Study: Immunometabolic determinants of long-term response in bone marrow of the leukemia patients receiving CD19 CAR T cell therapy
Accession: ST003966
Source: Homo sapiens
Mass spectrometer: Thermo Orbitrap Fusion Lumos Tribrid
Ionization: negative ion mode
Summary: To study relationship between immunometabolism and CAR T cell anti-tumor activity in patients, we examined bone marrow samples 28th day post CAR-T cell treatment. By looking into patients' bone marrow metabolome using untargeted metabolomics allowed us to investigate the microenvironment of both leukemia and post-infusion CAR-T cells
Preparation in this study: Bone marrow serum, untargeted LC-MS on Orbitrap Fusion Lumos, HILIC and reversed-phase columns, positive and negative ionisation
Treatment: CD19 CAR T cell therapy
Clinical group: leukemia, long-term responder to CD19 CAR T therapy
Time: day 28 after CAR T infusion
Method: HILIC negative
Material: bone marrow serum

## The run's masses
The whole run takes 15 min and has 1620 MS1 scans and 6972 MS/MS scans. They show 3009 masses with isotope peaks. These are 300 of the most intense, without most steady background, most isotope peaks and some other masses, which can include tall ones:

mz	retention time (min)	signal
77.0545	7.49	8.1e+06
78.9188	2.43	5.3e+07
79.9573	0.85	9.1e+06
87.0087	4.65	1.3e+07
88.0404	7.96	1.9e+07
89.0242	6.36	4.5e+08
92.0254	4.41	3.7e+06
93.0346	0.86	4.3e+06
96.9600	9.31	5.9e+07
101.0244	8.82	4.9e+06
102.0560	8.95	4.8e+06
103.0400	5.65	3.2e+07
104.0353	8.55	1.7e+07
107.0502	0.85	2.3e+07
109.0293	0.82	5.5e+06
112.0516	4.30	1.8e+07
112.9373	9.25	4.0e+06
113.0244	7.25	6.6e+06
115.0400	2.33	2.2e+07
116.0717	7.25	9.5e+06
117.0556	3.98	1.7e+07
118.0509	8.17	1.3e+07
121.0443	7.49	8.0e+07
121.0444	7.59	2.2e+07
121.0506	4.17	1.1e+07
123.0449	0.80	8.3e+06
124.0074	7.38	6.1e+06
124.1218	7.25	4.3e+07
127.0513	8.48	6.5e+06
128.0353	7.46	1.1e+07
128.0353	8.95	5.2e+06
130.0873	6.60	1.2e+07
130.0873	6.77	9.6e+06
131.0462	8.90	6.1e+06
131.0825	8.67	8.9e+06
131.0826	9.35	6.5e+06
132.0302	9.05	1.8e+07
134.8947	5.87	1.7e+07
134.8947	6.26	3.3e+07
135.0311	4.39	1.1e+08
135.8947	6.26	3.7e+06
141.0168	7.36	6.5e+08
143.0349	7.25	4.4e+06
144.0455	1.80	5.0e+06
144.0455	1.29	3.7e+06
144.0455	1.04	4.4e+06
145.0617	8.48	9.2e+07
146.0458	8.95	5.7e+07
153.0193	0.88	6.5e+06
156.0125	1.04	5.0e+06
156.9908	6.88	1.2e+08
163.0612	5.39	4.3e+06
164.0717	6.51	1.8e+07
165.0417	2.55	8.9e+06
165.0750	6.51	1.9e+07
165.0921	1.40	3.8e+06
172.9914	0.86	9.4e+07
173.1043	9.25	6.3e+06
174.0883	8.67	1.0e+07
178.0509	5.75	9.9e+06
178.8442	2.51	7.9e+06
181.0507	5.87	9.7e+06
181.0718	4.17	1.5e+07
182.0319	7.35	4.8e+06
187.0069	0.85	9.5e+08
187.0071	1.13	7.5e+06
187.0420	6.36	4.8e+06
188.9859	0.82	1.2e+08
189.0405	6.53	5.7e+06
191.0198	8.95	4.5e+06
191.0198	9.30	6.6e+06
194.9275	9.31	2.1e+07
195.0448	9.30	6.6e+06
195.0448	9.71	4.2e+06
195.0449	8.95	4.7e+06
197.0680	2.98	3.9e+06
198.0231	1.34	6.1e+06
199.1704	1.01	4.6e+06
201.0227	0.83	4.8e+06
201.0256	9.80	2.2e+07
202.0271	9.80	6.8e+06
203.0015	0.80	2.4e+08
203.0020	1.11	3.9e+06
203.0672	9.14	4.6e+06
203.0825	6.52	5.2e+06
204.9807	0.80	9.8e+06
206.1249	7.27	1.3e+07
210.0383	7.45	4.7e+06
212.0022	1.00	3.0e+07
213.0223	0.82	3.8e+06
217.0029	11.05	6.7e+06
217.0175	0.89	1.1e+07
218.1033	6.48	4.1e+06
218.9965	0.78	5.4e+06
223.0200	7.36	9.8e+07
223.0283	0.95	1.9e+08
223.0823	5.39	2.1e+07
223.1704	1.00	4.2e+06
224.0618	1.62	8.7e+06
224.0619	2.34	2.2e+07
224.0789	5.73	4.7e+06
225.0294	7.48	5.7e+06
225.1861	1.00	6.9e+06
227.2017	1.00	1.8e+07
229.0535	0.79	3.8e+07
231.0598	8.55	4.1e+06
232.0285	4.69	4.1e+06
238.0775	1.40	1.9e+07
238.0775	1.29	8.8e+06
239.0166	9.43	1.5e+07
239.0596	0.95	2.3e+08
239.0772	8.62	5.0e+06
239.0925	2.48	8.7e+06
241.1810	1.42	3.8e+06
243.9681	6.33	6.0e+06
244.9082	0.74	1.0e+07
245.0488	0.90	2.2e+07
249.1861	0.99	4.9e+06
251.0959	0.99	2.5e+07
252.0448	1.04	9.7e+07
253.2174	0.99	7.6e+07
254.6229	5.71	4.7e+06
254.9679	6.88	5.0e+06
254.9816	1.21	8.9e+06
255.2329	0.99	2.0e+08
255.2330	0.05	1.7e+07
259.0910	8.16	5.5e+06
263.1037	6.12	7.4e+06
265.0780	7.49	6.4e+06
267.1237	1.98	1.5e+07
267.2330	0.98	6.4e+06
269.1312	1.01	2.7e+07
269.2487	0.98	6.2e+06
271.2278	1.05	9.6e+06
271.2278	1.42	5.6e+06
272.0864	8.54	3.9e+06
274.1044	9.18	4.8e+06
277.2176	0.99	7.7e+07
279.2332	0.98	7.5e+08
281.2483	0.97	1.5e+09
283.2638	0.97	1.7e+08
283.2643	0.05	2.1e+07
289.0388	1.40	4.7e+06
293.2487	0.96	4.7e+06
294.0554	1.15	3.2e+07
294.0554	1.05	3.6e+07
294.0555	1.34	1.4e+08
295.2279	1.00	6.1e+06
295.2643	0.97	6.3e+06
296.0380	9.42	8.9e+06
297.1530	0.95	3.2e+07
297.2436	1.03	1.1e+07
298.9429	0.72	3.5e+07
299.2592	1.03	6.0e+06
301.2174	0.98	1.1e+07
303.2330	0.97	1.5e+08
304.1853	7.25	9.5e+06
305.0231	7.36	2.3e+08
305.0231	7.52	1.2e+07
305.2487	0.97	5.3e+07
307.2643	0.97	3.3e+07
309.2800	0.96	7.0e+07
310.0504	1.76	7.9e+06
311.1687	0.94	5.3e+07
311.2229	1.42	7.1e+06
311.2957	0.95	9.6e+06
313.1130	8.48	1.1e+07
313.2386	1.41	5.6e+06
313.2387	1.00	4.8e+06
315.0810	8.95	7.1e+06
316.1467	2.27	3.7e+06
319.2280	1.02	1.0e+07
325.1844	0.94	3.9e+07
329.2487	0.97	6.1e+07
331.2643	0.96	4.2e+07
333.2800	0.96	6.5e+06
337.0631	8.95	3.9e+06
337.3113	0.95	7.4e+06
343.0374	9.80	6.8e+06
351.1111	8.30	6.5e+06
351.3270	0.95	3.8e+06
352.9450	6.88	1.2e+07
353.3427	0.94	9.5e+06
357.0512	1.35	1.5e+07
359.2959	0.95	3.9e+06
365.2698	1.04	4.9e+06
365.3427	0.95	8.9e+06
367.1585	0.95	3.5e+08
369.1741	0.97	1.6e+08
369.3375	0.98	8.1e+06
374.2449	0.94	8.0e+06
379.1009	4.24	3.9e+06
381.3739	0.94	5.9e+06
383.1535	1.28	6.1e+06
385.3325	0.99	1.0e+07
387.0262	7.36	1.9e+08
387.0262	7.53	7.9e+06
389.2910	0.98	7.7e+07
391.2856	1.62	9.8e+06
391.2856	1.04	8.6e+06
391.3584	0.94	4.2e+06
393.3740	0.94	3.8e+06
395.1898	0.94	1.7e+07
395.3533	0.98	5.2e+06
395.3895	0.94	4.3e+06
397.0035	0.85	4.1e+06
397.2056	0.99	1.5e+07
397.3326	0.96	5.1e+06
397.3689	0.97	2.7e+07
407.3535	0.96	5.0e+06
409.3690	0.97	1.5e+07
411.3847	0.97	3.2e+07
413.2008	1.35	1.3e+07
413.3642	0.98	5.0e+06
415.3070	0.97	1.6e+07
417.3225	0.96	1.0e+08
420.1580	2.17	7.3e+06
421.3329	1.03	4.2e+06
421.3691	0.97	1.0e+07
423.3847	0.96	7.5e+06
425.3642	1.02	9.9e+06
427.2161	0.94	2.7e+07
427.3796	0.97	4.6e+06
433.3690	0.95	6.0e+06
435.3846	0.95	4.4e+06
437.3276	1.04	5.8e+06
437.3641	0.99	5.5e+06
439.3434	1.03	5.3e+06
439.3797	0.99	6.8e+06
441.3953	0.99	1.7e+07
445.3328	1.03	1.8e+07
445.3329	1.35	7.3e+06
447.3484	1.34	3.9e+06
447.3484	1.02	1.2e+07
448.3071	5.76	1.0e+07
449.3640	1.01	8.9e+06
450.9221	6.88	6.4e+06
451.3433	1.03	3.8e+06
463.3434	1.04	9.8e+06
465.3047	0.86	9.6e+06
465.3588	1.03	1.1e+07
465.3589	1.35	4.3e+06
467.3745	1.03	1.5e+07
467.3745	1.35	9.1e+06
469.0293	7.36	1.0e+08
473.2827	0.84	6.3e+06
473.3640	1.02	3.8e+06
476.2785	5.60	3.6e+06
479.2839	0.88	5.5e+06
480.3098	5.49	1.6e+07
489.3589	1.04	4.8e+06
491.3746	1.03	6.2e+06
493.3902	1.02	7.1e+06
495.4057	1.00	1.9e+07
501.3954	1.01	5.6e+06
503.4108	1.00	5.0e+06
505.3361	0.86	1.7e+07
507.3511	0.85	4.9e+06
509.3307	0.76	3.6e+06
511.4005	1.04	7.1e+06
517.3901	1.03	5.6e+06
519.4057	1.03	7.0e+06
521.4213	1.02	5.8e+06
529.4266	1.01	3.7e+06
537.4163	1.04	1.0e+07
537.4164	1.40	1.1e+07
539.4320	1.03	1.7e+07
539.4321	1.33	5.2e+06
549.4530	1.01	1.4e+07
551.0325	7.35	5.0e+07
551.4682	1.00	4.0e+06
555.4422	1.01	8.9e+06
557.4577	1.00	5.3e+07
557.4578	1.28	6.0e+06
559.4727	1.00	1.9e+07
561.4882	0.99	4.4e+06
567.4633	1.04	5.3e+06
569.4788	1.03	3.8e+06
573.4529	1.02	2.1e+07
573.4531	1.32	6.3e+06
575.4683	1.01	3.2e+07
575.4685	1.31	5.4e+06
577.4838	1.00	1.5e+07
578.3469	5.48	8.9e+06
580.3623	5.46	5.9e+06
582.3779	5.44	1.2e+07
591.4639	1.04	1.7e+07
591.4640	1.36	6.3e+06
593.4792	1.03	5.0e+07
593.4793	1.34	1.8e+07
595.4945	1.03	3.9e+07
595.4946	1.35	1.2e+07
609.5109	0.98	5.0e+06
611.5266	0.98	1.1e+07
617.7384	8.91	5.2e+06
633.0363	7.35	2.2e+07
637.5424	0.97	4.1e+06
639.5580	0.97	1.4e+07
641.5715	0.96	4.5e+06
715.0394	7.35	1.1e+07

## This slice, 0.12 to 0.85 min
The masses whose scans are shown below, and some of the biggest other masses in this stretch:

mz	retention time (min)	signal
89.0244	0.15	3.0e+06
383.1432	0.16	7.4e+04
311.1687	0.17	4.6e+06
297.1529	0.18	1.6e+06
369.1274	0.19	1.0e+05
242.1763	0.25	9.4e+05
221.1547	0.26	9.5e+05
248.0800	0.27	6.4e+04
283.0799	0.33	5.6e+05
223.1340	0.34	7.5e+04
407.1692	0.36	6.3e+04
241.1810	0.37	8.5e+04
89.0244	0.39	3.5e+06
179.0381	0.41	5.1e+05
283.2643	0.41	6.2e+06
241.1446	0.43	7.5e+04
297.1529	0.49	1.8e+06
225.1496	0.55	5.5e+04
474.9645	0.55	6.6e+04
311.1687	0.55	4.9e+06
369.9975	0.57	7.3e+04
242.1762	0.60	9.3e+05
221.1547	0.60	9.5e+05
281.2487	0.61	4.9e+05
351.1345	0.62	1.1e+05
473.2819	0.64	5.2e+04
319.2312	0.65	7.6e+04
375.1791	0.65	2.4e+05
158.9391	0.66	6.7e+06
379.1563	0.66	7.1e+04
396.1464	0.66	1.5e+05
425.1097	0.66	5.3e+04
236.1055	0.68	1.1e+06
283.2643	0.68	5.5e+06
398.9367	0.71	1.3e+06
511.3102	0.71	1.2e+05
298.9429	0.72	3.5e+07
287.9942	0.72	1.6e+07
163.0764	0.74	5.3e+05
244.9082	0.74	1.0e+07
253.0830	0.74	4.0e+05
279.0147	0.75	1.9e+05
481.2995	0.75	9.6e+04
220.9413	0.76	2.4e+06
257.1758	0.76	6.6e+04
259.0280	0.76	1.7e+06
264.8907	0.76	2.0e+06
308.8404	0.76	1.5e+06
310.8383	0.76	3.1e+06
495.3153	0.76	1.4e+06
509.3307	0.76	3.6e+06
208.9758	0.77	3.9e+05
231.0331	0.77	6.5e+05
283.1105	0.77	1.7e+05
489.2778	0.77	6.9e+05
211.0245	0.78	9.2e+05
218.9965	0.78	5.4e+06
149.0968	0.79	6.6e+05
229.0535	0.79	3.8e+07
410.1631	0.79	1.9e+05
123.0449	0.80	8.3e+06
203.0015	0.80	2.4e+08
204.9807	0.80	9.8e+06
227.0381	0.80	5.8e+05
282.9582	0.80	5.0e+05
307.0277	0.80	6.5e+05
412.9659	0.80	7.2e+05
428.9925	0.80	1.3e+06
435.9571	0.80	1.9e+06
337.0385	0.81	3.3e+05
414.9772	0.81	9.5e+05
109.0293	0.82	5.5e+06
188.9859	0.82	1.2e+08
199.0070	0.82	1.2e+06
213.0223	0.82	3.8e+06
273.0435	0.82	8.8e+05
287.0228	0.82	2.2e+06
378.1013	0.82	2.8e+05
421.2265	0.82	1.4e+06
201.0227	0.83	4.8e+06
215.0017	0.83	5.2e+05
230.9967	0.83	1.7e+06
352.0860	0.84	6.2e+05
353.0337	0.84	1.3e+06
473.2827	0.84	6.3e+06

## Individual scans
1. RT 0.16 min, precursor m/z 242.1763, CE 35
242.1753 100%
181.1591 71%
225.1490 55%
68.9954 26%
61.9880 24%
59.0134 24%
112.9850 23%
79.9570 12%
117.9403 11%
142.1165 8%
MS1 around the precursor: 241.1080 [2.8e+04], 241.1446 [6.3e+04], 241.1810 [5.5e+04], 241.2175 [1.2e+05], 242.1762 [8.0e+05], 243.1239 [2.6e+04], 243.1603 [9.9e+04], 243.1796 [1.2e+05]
The ion is C13H24NO3-.
Peak assignments: 242.1753: precursor; 225.1490: C13H21O3- (loss of NH3); 181.1591: C12H21O- (loss of CH3NO2); 59.0134: C2H3O2- (loss of C11H21NO)

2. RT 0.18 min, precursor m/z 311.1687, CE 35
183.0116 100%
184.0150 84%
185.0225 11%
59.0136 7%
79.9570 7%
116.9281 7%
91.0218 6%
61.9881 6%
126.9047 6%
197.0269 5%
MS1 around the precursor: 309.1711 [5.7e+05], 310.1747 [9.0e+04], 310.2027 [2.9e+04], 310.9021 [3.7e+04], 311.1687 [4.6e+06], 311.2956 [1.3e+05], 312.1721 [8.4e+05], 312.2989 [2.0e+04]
C17H27O3S-; most likely C17H28O3S as [M-H]-. No structure assigned.
Peak assignments: 197.0269: C9H9O3S- (loss of C8H18); 183.0116: C8H7O3S- (loss of C9H20); 91.0218: C3H7OS-; 59.0136: C2H3O2-
Chance of each structure for C17H28O3S [M-H]-: 8% 4-undecan-3-ylbenzenesulfonic acid, CCCCCCCCC(CC)c1ccc(S(=O)(=O)O)cc1; 6% 4-undecylbenzenesulfonic acid, CCCCCCCCCCCc1ccc(S(=O)(=O)O)cc1; 4% C11-LAS, CCCCCCC(CCCC)c1ccc(S(=O)(=O)O)cc1; 4% 4-undecan-2-ylbenzenesulfonic acid, CCCCCCCCCC(C)c1ccc(S(=O)(=O)O)cc1; 3% 4-undecan-4-ylbenzenesulfonic acid, CCCCCCCC(CCC)c1ccc(S(=O)(=O)O)cc1 (in silico); 75% something else

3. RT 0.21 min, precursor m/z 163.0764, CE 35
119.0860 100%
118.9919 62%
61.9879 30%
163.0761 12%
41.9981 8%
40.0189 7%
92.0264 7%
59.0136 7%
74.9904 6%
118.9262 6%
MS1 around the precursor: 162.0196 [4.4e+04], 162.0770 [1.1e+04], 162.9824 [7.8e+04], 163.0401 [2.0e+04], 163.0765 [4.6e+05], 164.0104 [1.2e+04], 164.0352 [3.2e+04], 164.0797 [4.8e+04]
The ion is C10H11O2-.
Peak assignments: 163.0761: precursor; 119.0860: C9H11- (loss of CO2); 59.0136: C2H3O2- (loss of C8H8)

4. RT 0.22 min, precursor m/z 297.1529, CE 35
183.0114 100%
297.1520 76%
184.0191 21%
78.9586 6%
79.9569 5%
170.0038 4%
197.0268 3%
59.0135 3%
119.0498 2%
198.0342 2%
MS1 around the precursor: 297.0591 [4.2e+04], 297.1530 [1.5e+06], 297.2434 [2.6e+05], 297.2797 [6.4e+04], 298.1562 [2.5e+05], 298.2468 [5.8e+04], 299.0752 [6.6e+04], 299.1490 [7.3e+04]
C16H25O3S-; most likely C16H26O3S as [M-H]-. No structure assigned. Likely class: Benzene and substituted derivatives.
Peak assignments: 297.1520: precursor; 184.0191: C8H8O3S-•; 183.0114: C8H7O3S- (loss of C8H18)
Chance of each structure for C16H26O3S [M-H]-: 12% 4-decan-3-ylbenzenesulfonic acid, CCCCCCCC(CC)c1ccc(S(=O)(=O)O)cc1; 7% 4-decan-2-ylbenzenesulfonic acid, CCCCCCCCC(C)c1ccc(S(=O)(=O)O)cc1; 5% 4-decylbenzenesulfonic acid, CCCCCCCCCCc1ccc(S(=O)(=O)O)cc1; 4% 4-decan-5-ylbenzenesulfonic acid, CCCCCC(CCCC)c1ccc(S(=O)(=O)O)cc1; 4% C10-LAS, CCCCCCC(CCC)c1ccc(S(=O)(=O)O)cc1; 68% something else

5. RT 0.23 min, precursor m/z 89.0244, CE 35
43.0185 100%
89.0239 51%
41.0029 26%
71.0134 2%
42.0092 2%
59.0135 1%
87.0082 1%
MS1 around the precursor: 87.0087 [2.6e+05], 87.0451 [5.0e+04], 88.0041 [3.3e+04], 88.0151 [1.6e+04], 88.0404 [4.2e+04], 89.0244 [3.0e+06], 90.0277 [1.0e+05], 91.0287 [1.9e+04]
The ion is C3H5O3-. May be an in-source fragment.
Peak assignments: 89.0239: precursor; 43.0185: C2H3O- (loss of CH2O2); 41.0029: C2HO- (loss of CH4O2)

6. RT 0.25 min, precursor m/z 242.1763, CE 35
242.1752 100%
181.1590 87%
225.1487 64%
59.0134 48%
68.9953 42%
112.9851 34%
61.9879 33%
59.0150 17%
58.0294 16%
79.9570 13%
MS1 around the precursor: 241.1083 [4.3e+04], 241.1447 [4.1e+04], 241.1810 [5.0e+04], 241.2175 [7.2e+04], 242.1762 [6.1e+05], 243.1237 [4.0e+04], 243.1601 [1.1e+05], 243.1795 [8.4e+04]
The ion is C13H24NO3-.
Peak assignments: 242.1752: precursor; 225.1487: C13H21O3- (loss of NH3); 181.1590: C12H21O- (loss of CH3NO2); 59.0134: C2H3O2- (loss of C11H21NO); 58.0294: C2H4NO- (loss of C11H20O2)

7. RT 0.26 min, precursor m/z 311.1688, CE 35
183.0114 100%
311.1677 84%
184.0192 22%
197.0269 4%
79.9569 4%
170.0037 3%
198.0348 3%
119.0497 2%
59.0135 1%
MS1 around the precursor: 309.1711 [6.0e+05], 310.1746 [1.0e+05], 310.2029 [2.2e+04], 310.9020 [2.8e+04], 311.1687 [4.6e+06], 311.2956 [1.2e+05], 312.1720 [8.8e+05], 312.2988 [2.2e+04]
C17H27O3S-; most likely C17H28O3S as [M-H]-. No structure assigned. Likely class: Benzene and substituted derivatives.
Peak assignments: 311.1677: precursor; 197.0269: C9H9O3S- (loss of C8H18); 184.0192: C8H8O3S-•; 183.0114: C8H7O3S- (loss of C9H20)
Chance of each structure for C17H28O3S [M-H]-: 13% 4-undecan-3-ylbenzenesulfonic acid, CCCCCCCCC(CC)c1ccc(S(=O)(=O)O)cc1; 11% 4-undecan-6-ylbenzenesulfonic acid, CCCCCC(CCCCC)c1ccc(S(=O)(=O)O)cc1; 7% C11-LAS, CCCCCCC(CCCC)c1ccc(S(=O)(=O)O)cc1; 7% 4-undecan-2-ylbenzenesulfonic acid, CCCCCCCCCC(C)c1ccc(S(=O)(=O)O)cc1; 62% something else

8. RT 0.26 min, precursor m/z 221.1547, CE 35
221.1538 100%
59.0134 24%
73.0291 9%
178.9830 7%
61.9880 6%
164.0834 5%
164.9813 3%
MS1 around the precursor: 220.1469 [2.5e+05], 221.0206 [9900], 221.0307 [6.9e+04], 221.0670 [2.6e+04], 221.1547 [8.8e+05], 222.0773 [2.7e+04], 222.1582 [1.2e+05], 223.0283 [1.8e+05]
The ion is C14H21O2-.
Peak assignments: 221.1538: precursor; 164.0834: C10H12O2-•; 73.0291: C3H5O2- (loss of C11H16); 59.0134: C2H3O2- (loss of C12H18)

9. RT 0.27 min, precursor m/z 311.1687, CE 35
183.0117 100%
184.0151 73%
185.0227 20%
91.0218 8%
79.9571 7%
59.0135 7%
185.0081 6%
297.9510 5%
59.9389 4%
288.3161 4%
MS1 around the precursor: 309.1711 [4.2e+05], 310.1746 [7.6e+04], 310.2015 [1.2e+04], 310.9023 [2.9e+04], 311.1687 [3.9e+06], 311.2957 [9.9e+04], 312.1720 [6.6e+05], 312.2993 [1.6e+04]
C17H27O3S-; most likely C17H28O3S as [M-H]-. No structure assigned.
Peak assignments: 183.0117: C8H7O3S- (loss of C9H20); 91.0218: C3H7OS-; 59.0135: C2H3O2-
Chance of each structure for C17H28O3S [M-H]-: 8% 4-undecan-3-ylbenzenesulfonic acid, CCCCCCCCC(CC)c1ccc(S(=O)(=O)O)cc1; 6% 4-undecylbenzenesulfonic acid, CCCCCCCCCCCc1ccc(S(=O)(=O)O)cc1; 4% C11-LAS, CCCCCCC(CCCC)c1ccc(S(=O)(=O)O)cc1; 4% 4-undecan-2-ylbenzenesulfonic acid, CCCCCCCCCC(C)c1ccc(S(=O)(=O)O)cc1; 3% 4-undecan-4-ylbenzenesulfonic acid, CCCCCCCC(CCC)c1ccc(S(=O)(=O)O)cc1 (in silico); 75% something else

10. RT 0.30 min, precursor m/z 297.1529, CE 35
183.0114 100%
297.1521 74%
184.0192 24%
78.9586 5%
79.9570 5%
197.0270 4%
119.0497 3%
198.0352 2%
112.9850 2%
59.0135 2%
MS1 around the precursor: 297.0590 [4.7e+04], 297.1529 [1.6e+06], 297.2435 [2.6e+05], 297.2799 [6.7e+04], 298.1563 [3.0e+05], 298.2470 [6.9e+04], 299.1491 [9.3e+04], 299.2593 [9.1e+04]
C16H25O3S-; most likely C16H26O3S as [M-H]-. No structure assigned. Likely class: Benzene and substituted derivatives.
Peak assignments: 297.1521: precursor; 184.0192: C8H8O3S-•; 183.0114: C8H7O3S- (loss of C8H18)
Chance of each structure for C16H26O3S [M-H]-: 12% 4-decan-3-ylbenzenesulfonic acid, CCCCCCCC(CC)c1ccc(S(=O)(=O)O)cc1; 7% 4-decan-2-ylbenzenesulfonic acid, CCCCCCCCC(C)c1ccc(S(=O)(=O)O)cc1; 5% 4-decylbenzenesulfonic acid, CCCCCCCCCCc1ccc(S(=O)(=O)O)cc1; 4% 4-decan-5-ylbenzenesulfonic acid, CCCCCC(CCCC)c1ccc(S(=O)(=O)O)cc1; 4% C10-LAS, CCCCCCC(CCC)c1ccc(S(=O)(=O)O)cc1; 68% something else

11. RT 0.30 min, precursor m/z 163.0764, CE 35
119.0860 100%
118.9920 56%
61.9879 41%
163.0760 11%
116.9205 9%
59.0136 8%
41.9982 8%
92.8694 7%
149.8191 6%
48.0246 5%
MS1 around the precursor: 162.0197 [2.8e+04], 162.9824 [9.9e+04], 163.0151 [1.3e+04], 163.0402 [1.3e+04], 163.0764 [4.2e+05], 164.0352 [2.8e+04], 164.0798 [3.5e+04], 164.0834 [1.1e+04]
The ion is C10H11O2-.
Peak assignments: 163.0760: precursor; 119.0860: C9H11- (loss of CO2); 59.0136: C2H3O2- (loss of C8H8)

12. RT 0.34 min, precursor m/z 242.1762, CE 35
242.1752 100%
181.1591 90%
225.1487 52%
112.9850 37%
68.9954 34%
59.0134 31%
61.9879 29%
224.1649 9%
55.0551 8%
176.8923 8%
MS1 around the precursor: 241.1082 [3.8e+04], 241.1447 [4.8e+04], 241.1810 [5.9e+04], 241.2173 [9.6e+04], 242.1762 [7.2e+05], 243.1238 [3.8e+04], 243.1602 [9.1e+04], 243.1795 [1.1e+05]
The ion is C13H24NO3-.
Peak assignments: 242.1752: precursor; 225.1487: C13H21O3- (loss of NH3); 224.1649: C13H22NO2- (loss of H2O); 181.1591: C12H21O- (loss of CH3NO2); 59.0134: C2H3O2- (loss of C11H21NO); 55.0551: C4H7- (loss of C9H17NO3)

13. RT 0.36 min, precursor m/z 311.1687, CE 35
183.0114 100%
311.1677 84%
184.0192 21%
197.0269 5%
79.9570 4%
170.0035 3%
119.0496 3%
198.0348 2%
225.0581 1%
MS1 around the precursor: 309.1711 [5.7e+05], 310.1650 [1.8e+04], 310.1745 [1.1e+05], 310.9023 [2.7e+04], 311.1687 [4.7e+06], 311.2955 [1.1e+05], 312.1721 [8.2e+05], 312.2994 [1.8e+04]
C17H27O3S-; most likely C17H28O3S as [M-H]-. No structure assigned.
Peak assignments: 311.1677: precursor; 197.0269: C9H9O3S- (loss of C8H18); 184.0192: C8H8O3S-•; 183.0114: C8H7O3S- (loss of C9H20)
Chance of each structure for C17H28O3S [M-H]-: 13% 4-undecan-3-ylbenzenesulfonic acid, CCCCCCCCC(CC)c1ccc(S(=O)(=O)O)cc1; 11% 4-undecan-6-ylbenzenesulfonic acid, CCCCCC(CCCCC)c1ccc(S(=O)(=O)O)cc1; 7% C11-LAS, CCCCCCC(CCCC)c1ccc(S(=O)(=O)O)cc1; 7% 4-undecan-2-ylbenzenesulfonic acid, CCCCCCCCCC(C)c1ccc(S(=O)(=O)O)cc1; 62% something else

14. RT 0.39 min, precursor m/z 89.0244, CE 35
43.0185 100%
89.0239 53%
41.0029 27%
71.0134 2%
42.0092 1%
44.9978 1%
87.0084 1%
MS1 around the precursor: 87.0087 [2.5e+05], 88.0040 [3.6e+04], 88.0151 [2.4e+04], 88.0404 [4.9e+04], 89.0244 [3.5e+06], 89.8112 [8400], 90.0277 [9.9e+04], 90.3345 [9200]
The ion is C3H5O3-. May be an in-source fragment.
Peak assignments: 89.0239: precursor; 43.0185: C2H3O- (loss of CH2O2); 41.0029: C2HO- (loss of CH4O2)

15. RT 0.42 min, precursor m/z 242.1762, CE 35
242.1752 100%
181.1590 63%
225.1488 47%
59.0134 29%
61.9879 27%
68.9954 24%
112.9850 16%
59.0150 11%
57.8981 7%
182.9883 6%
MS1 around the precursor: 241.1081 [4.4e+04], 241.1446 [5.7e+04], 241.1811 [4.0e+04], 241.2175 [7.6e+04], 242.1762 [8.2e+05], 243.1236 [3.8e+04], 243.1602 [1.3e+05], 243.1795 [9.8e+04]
The ion is C13H24NO3-.
Peak assignments: 242.1752: precursor; 225.1488: C13H21O3- (loss of NH3); 181.1590: C12H21O- (loss of CH3NO2); 59.0134: C2H3O2- (loss of C11H21NO)

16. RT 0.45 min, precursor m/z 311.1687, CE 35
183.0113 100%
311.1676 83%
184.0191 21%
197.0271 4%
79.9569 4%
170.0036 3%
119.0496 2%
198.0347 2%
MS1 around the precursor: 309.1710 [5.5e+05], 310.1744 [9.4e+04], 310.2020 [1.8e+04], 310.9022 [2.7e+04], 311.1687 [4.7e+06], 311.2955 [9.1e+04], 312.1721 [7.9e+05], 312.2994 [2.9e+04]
C17H27O3S-; most likely C17H28O3S as [M-H]-. No structure assigned.
Peak assignments: 311.1676: precursor; 197.0271: C9H9O3S- (loss of C8H18); 184.0191: C8H8O3S-•; 183.0113: C8H7O3S- (loss of C9H20)
Chance of each structure for C17H28O3S [M-H]-: 13% 4-undecan-3-ylbenzenesulfonic acid, CCCCCCCCC(CC)c1ccc(S(=O)(=O)O)cc1; 11% 4-undecan-6-ylbenzenesulfonic acid, CCCCCC(CCCCC)c1ccc(S(=O)(=O)O)cc1; 7% C11-LAS, CCCCCCC(CCCC)c1ccc(S(=O)(=O)O)cc1; 7% 4-undecan-2-ylbenzenesulfonic acid, CCCCCCCCCC(C)c1ccc(S(=O)(=O)O)cc1; 62% something else

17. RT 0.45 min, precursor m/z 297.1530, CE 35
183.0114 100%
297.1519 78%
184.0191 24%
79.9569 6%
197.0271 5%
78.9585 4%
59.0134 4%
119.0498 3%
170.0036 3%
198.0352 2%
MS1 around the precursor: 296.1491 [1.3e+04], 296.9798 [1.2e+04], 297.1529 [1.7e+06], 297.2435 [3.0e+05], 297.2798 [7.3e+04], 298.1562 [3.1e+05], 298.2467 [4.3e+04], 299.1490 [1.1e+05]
C16H25O3S-; most likely C16H26O3S as [M-H]-. No structure assigned. Likely class: Benzene and substituted derivatives.
Peak assignments: 297.1519: precursor; 197.0271: C9H9O3S- (loss of C7H16); 184.0191: C8H8O3S-•; 183.0114: C8H7O3S- (loss of C8H18)
Chance of each structure for C16H26O3S [M-H]-: 12% 4-decan-3-ylbenzenesulfonic acid, CCCCCCCC(CC)c1ccc(S(=O)(=O)O)cc1; 7% 4-decan-2-ylbenzenesulfonic acid, CCCCCCCCC(C)c1ccc(S(=O)(=O)O)cc1; 5% 4-decylbenzenesulfonic acid, CCCCCCCCCCc1ccc(S(=O)(=O)O)cc1; 4% 4-decan-5-ylbenzenesulfonic acid, CCCCCC(CCCC)c1ccc(S(=O)(=O)O)cc1; 4% C10-LAS, CCCCCCC(CCC)c1ccc(S(=O)(=O)O)cc1; 68% something else

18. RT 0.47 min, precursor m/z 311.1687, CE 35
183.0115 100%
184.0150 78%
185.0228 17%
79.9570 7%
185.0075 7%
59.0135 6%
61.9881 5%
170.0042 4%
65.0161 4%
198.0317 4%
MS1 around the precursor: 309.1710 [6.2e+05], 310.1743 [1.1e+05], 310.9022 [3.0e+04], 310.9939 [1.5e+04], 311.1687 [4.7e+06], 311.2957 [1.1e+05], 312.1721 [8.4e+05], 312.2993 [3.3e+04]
C17H27O3S-; most likely C17H28O3S as [M-H]-. No structure assigned. Likely class: Benzene and substituted derivatives.
Peak assignments: 183.0115: C8H7O3S- (loss of C9H20); 59.0135: C2H3O2-
Chance of each structure for C17H28O3S [M-H]-: 8% 4-undecan-3-ylbenzenesulfonic acid, CCCCCCCCC(CC)c1ccc(S(=O)(=O)O)cc1; 6% 4-undecylbenzenesulfonic acid, CCCCCCCCCCCc1ccc(S(=O)(=O)O)cc1; 4% C11-LAS, CCCCCCC(CCCC)c1ccc(S(=O)(=O)O)cc1; 4% 4-undecan-2-ylbenzenesulfonic acid, CCCCCCCCCC(C)c1ccc(S(=O)(=O)O)cc1; 3% 4-undecan-4-ylbenzenesulfonic acid, CCCCCCCC(CCC)c1ccc(S(=O)(=O)O)cc1 (in silico); 75% something else

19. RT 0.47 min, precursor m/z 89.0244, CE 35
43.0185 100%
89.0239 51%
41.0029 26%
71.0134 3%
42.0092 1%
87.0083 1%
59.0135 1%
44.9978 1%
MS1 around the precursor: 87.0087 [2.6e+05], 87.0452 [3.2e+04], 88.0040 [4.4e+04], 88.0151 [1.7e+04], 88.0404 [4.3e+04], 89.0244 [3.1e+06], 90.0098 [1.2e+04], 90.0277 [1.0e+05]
The ion is C3H5O3-.
Peak assignments: 89.0239: precursor; 43.0185: C2H3O- (loss of CH2O2); 41.0029: C2HO- (loss of CH4O2)

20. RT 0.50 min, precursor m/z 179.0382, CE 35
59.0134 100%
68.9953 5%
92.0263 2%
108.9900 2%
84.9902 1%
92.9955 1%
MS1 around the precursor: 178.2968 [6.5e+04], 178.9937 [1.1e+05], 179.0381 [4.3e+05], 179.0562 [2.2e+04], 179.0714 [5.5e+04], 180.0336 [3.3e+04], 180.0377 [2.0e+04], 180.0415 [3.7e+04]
C6H11O4S-; most likely C6H12O4S as [M-H]-. No structure assigned.
Peak assignments: 59.0134: C2H3O2- (loss of C4H8O2S)

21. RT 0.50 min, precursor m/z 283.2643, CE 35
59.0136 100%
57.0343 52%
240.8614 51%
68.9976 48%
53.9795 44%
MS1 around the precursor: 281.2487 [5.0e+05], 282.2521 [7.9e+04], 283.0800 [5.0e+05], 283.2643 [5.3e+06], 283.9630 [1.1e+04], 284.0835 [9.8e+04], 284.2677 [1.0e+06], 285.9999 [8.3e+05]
The ion is C18H35O2-.
Peak assignments: 59.0136: C2H3O2-; 57.0343: C3H5O-

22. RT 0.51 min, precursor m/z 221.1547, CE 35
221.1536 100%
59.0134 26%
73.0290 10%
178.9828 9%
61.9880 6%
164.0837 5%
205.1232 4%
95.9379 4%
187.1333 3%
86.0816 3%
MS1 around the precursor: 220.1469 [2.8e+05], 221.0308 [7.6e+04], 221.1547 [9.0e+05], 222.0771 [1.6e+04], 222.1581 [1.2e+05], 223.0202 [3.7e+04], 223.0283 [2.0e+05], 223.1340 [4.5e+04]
The ion is C14H21O2-.
Peak assignments: 221.1536: precursor; 205.1232: C13H17O2- (loss of CH4); 164.0837: C10H12O2-•; 73.0290: C3H5O2- (loss of C11H16); 59.0134: C2H3O2- (loss of C12H18)

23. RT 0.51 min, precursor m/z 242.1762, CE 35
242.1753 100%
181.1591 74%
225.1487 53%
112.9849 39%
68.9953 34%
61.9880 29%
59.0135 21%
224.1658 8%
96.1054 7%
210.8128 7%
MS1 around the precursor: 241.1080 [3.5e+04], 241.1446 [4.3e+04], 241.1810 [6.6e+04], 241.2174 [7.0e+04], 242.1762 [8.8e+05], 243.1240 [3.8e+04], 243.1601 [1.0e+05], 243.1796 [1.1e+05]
The ion is C13H24NO3-.
Peak assignments: 242.1753: precursor; 225.1487: C13H21O3- (loss of NH3); 181.1591: C12H21O- (loss of CH3NO2); 59.0135: C2H3O2- (loss of C11H21NO)

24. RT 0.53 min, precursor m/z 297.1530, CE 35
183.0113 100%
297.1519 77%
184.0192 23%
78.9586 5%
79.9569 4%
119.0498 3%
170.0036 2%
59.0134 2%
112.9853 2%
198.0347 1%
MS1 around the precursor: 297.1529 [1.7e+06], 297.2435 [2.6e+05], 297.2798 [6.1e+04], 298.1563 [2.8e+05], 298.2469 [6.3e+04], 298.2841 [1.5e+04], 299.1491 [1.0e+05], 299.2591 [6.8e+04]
C16H25O3S-; most likely C16H26O3S as [M-H]-. No structure assigned. Likely class: Benzene and substituted derivatives.
Peak assignments: 297.1519: precursor; 184.0192: C8H8O3S-•; 183.0113: C8H7O3S- (loss of C8H18)
Chance of each structure for C16H26O3S [M-H]-: 12% 4-decan-3-ylbenzenesulfonic acid, CCCCCCCC(CC)c1ccc(S(=O)(=O)O)cc1; 7% 4-decan-2-ylbenzenesulfonic acid, CCCCCCCCC(C)c1ccc(S(=O)(=O)O)cc1; 5% 4-decylbenzenesulfonic acid, CCCCCCCCCCc1ccc(S(=O)(=O)O)cc1; 4% 4-decan-5-ylbenzenesulfonic acid, CCCCCC(CCCC)c1ccc(S(=O)(=O)O)cc1; 4% C10-LAS, CCCCCCC(CCC)c1ccc(S(=O)(=O)O)cc1; 68% something else

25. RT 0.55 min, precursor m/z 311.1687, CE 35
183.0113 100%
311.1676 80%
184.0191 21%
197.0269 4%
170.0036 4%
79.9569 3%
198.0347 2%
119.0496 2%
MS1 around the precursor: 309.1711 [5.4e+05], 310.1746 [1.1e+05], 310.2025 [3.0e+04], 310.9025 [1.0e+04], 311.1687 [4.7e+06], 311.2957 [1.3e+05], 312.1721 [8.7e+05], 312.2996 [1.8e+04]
C17H27O3S-; most likely C17H28O3S as [M-H]-. No structure assigned. Likely class: Benzene and substituted derivatives.
Peak assignments: 311.1676: precursor; 197.0269: C9H9O3S- (loss of C8H18); 184.0191: C8H8O3S-•; 183.0113: C8H7O3S- (loss of C9H20)
Chance of each structure for C17H28O3S [M-H]-: 13% 4-undecan-3-ylbenzenesulfonic acid, CCCCCCCCC(CC)c1ccc(S(=O)(=O)O)cc1; 11% 4-undecan-6-ylbenzenesulfonic acid, CCCCCC(CCCCC)c1ccc(S(=O)(=O)O)cc1; 7% C11-LAS, CCCCCCC(CCCC)c1ccc(S(=O)(=O)O)cc1; 7% 4-undecan-2-ylbenzenesulfonic acid, CCCCCCCCCC(C)c1ccc(S(=O)(=O)O)cc1; 62% something else

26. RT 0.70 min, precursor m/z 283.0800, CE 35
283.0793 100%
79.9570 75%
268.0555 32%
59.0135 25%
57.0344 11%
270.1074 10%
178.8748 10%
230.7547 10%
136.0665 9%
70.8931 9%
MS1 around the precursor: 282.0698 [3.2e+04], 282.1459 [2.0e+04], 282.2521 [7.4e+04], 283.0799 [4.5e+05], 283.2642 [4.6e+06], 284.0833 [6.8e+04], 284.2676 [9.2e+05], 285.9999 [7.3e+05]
Fragments with one fitting formula: 59.0135 C2H3O2-, 57.0344 C3H5O-. The spectrum may be mixed.

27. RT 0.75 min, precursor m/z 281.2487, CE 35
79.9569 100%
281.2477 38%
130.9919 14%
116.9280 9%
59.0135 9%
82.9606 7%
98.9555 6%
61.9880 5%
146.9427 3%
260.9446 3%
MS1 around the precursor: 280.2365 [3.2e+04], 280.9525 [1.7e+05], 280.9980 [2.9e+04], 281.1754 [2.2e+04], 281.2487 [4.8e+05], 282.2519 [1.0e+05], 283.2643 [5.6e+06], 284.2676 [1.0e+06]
Best ion formula, uncertain: C18H33O2-. This scan alone may not settle the call. Some main peaks are unassigned, so the spectrum may be mixed.

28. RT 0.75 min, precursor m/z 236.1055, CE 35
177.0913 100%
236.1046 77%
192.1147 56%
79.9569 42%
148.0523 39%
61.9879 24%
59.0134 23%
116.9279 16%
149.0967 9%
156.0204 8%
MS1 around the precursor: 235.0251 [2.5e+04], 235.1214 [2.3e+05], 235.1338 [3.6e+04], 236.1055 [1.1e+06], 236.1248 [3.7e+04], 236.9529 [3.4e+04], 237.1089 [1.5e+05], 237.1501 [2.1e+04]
Mass differences fit CO2 to 192.1147. Fragments with one fitting formula: 59.0134 C2H3O2-.

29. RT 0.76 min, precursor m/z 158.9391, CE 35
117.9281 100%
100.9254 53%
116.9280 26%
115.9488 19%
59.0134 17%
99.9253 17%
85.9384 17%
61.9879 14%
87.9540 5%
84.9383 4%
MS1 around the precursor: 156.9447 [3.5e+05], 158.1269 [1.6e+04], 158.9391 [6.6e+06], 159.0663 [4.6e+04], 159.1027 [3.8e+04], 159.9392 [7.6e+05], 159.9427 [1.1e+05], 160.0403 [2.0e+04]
Reads as inorganic or metal-containing ion.

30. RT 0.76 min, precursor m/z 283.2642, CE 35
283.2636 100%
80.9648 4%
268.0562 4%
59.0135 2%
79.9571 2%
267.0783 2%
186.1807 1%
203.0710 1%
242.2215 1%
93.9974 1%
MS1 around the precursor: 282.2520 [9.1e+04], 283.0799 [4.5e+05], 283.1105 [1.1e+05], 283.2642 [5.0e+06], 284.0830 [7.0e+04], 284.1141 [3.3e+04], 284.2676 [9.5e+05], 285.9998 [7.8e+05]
Best ion formula, uncertain: C18H35O2-.

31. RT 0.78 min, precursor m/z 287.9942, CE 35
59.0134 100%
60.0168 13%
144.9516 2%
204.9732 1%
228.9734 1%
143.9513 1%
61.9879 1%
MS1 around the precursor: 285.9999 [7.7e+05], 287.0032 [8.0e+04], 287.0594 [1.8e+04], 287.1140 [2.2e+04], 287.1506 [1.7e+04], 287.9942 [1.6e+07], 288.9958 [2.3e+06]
Ranked ion formulas (unconfirmed): C8H8N3O5P2- 0.19. Fragments with one fitting formula: 59.0134 C2H3O2-.

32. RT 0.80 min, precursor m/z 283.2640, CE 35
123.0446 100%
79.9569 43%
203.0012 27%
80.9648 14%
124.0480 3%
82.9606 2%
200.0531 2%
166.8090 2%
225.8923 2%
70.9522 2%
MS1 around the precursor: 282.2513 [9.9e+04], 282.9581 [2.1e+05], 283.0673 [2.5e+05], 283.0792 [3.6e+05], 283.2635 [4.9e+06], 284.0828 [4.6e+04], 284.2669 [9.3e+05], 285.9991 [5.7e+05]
The ion is C18H35O2-. This scan alone may not settle the call.

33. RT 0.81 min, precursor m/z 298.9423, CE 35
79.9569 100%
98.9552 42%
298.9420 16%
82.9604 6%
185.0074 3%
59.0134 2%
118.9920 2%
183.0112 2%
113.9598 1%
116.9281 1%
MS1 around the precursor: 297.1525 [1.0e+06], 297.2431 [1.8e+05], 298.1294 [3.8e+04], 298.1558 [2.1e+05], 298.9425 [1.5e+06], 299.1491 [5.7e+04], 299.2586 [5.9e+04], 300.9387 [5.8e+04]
Reads as inorganic or metal-containing ion.

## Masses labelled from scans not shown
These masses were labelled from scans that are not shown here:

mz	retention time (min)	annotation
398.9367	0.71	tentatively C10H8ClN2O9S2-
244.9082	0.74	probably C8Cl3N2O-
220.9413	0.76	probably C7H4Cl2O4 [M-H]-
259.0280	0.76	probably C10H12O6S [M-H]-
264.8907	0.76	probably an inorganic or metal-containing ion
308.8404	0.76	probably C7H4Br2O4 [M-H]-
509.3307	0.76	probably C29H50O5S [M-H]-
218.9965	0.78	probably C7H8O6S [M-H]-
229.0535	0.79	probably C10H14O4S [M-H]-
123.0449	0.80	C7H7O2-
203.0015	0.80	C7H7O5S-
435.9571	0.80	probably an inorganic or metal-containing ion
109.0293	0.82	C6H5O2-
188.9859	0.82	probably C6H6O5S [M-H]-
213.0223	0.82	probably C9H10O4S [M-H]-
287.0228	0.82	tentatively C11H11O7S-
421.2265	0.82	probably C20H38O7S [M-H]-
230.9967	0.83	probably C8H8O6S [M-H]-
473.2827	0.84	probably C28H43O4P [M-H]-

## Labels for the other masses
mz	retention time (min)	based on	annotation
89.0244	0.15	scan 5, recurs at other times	C3H5O3- (perhaps background, or a peak's tail)
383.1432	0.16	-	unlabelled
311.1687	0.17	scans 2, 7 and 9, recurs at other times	probably C17H28O3S [M-H]- (perhaps background, or a peak's tail)
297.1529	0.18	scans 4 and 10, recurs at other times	probably C16H26O3S [M-H]- (perhaps background, or a peak's tail)
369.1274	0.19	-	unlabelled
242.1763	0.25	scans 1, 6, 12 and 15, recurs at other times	C13H24NO3- (perhaps background, or a peak's tail)
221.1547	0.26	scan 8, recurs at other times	C14H21O2- (perhaps background, or a peak's tail)
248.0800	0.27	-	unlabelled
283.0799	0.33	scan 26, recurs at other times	unlabelled (perhaps background, or a peak's tail)
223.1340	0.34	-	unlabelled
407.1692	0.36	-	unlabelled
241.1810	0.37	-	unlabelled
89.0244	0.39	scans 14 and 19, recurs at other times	C3H5O3- (perhaps background, or a peak's tail)
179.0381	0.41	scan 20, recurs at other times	probably C6H12O4S [M-H]- (perhaps background, or a peak's tail)
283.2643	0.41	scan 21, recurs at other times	C18H35O2- (perhaps background, or a peak's tail)
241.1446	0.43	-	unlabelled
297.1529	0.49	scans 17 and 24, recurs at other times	probably C16H26O3S [M-H]- (perhaps background, or a peak's tail)
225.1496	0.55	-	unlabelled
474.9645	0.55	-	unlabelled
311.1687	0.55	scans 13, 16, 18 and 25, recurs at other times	probably C17H28O3S [M-H]- (perhaps background, or a peak's tail)
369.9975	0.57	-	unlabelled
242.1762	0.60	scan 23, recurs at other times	C13H24NO3- (perhaps background, or a peak's tail)
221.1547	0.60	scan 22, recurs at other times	C14H21O2- (perhaps background, or a peak's tail)
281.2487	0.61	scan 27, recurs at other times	tentatively C18H33O2- (the spectrum may be mixed) (perhaps background, or a peak's tail)
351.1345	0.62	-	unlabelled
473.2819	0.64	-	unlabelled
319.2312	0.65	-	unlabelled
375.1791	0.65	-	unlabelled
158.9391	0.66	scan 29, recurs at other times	probably an inorganic or metal-containing ion (perhaps background, or a peak's tail)
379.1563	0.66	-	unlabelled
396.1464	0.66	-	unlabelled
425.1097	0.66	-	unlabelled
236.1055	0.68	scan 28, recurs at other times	unlabelled (perhaps background, or a peak's tail)
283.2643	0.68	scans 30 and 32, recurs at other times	tentatively C18H35O2- (perhaps background, or a peak's tail)
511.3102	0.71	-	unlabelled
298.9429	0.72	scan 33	probably an inorganic or metal-containing ion
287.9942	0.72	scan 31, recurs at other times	unlabelled (perhaps background, or a peak's tail)
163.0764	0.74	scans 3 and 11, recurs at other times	C10H11O2- (perhaps background, or a peak's tail)
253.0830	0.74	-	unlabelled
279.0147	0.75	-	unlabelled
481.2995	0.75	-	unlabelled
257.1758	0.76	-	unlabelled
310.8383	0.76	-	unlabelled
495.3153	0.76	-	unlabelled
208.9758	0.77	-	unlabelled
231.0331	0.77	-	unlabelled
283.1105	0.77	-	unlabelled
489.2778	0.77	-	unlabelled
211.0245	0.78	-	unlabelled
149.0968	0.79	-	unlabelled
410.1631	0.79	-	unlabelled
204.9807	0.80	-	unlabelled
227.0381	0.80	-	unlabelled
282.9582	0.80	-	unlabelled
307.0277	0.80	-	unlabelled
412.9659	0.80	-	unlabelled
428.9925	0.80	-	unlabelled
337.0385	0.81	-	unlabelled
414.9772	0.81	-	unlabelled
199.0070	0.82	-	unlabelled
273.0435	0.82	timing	probably [M+CH3COO]- of the molecule that gives 213.0223 (C9H10O4S)
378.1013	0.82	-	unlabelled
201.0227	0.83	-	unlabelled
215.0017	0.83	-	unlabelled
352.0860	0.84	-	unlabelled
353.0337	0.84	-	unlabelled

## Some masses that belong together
- At 0.82 min, 2 masses probably come from one molecule, C9H10O4S: 213.0223 [M-H]- and 273.0435 [M+CH3COO]-.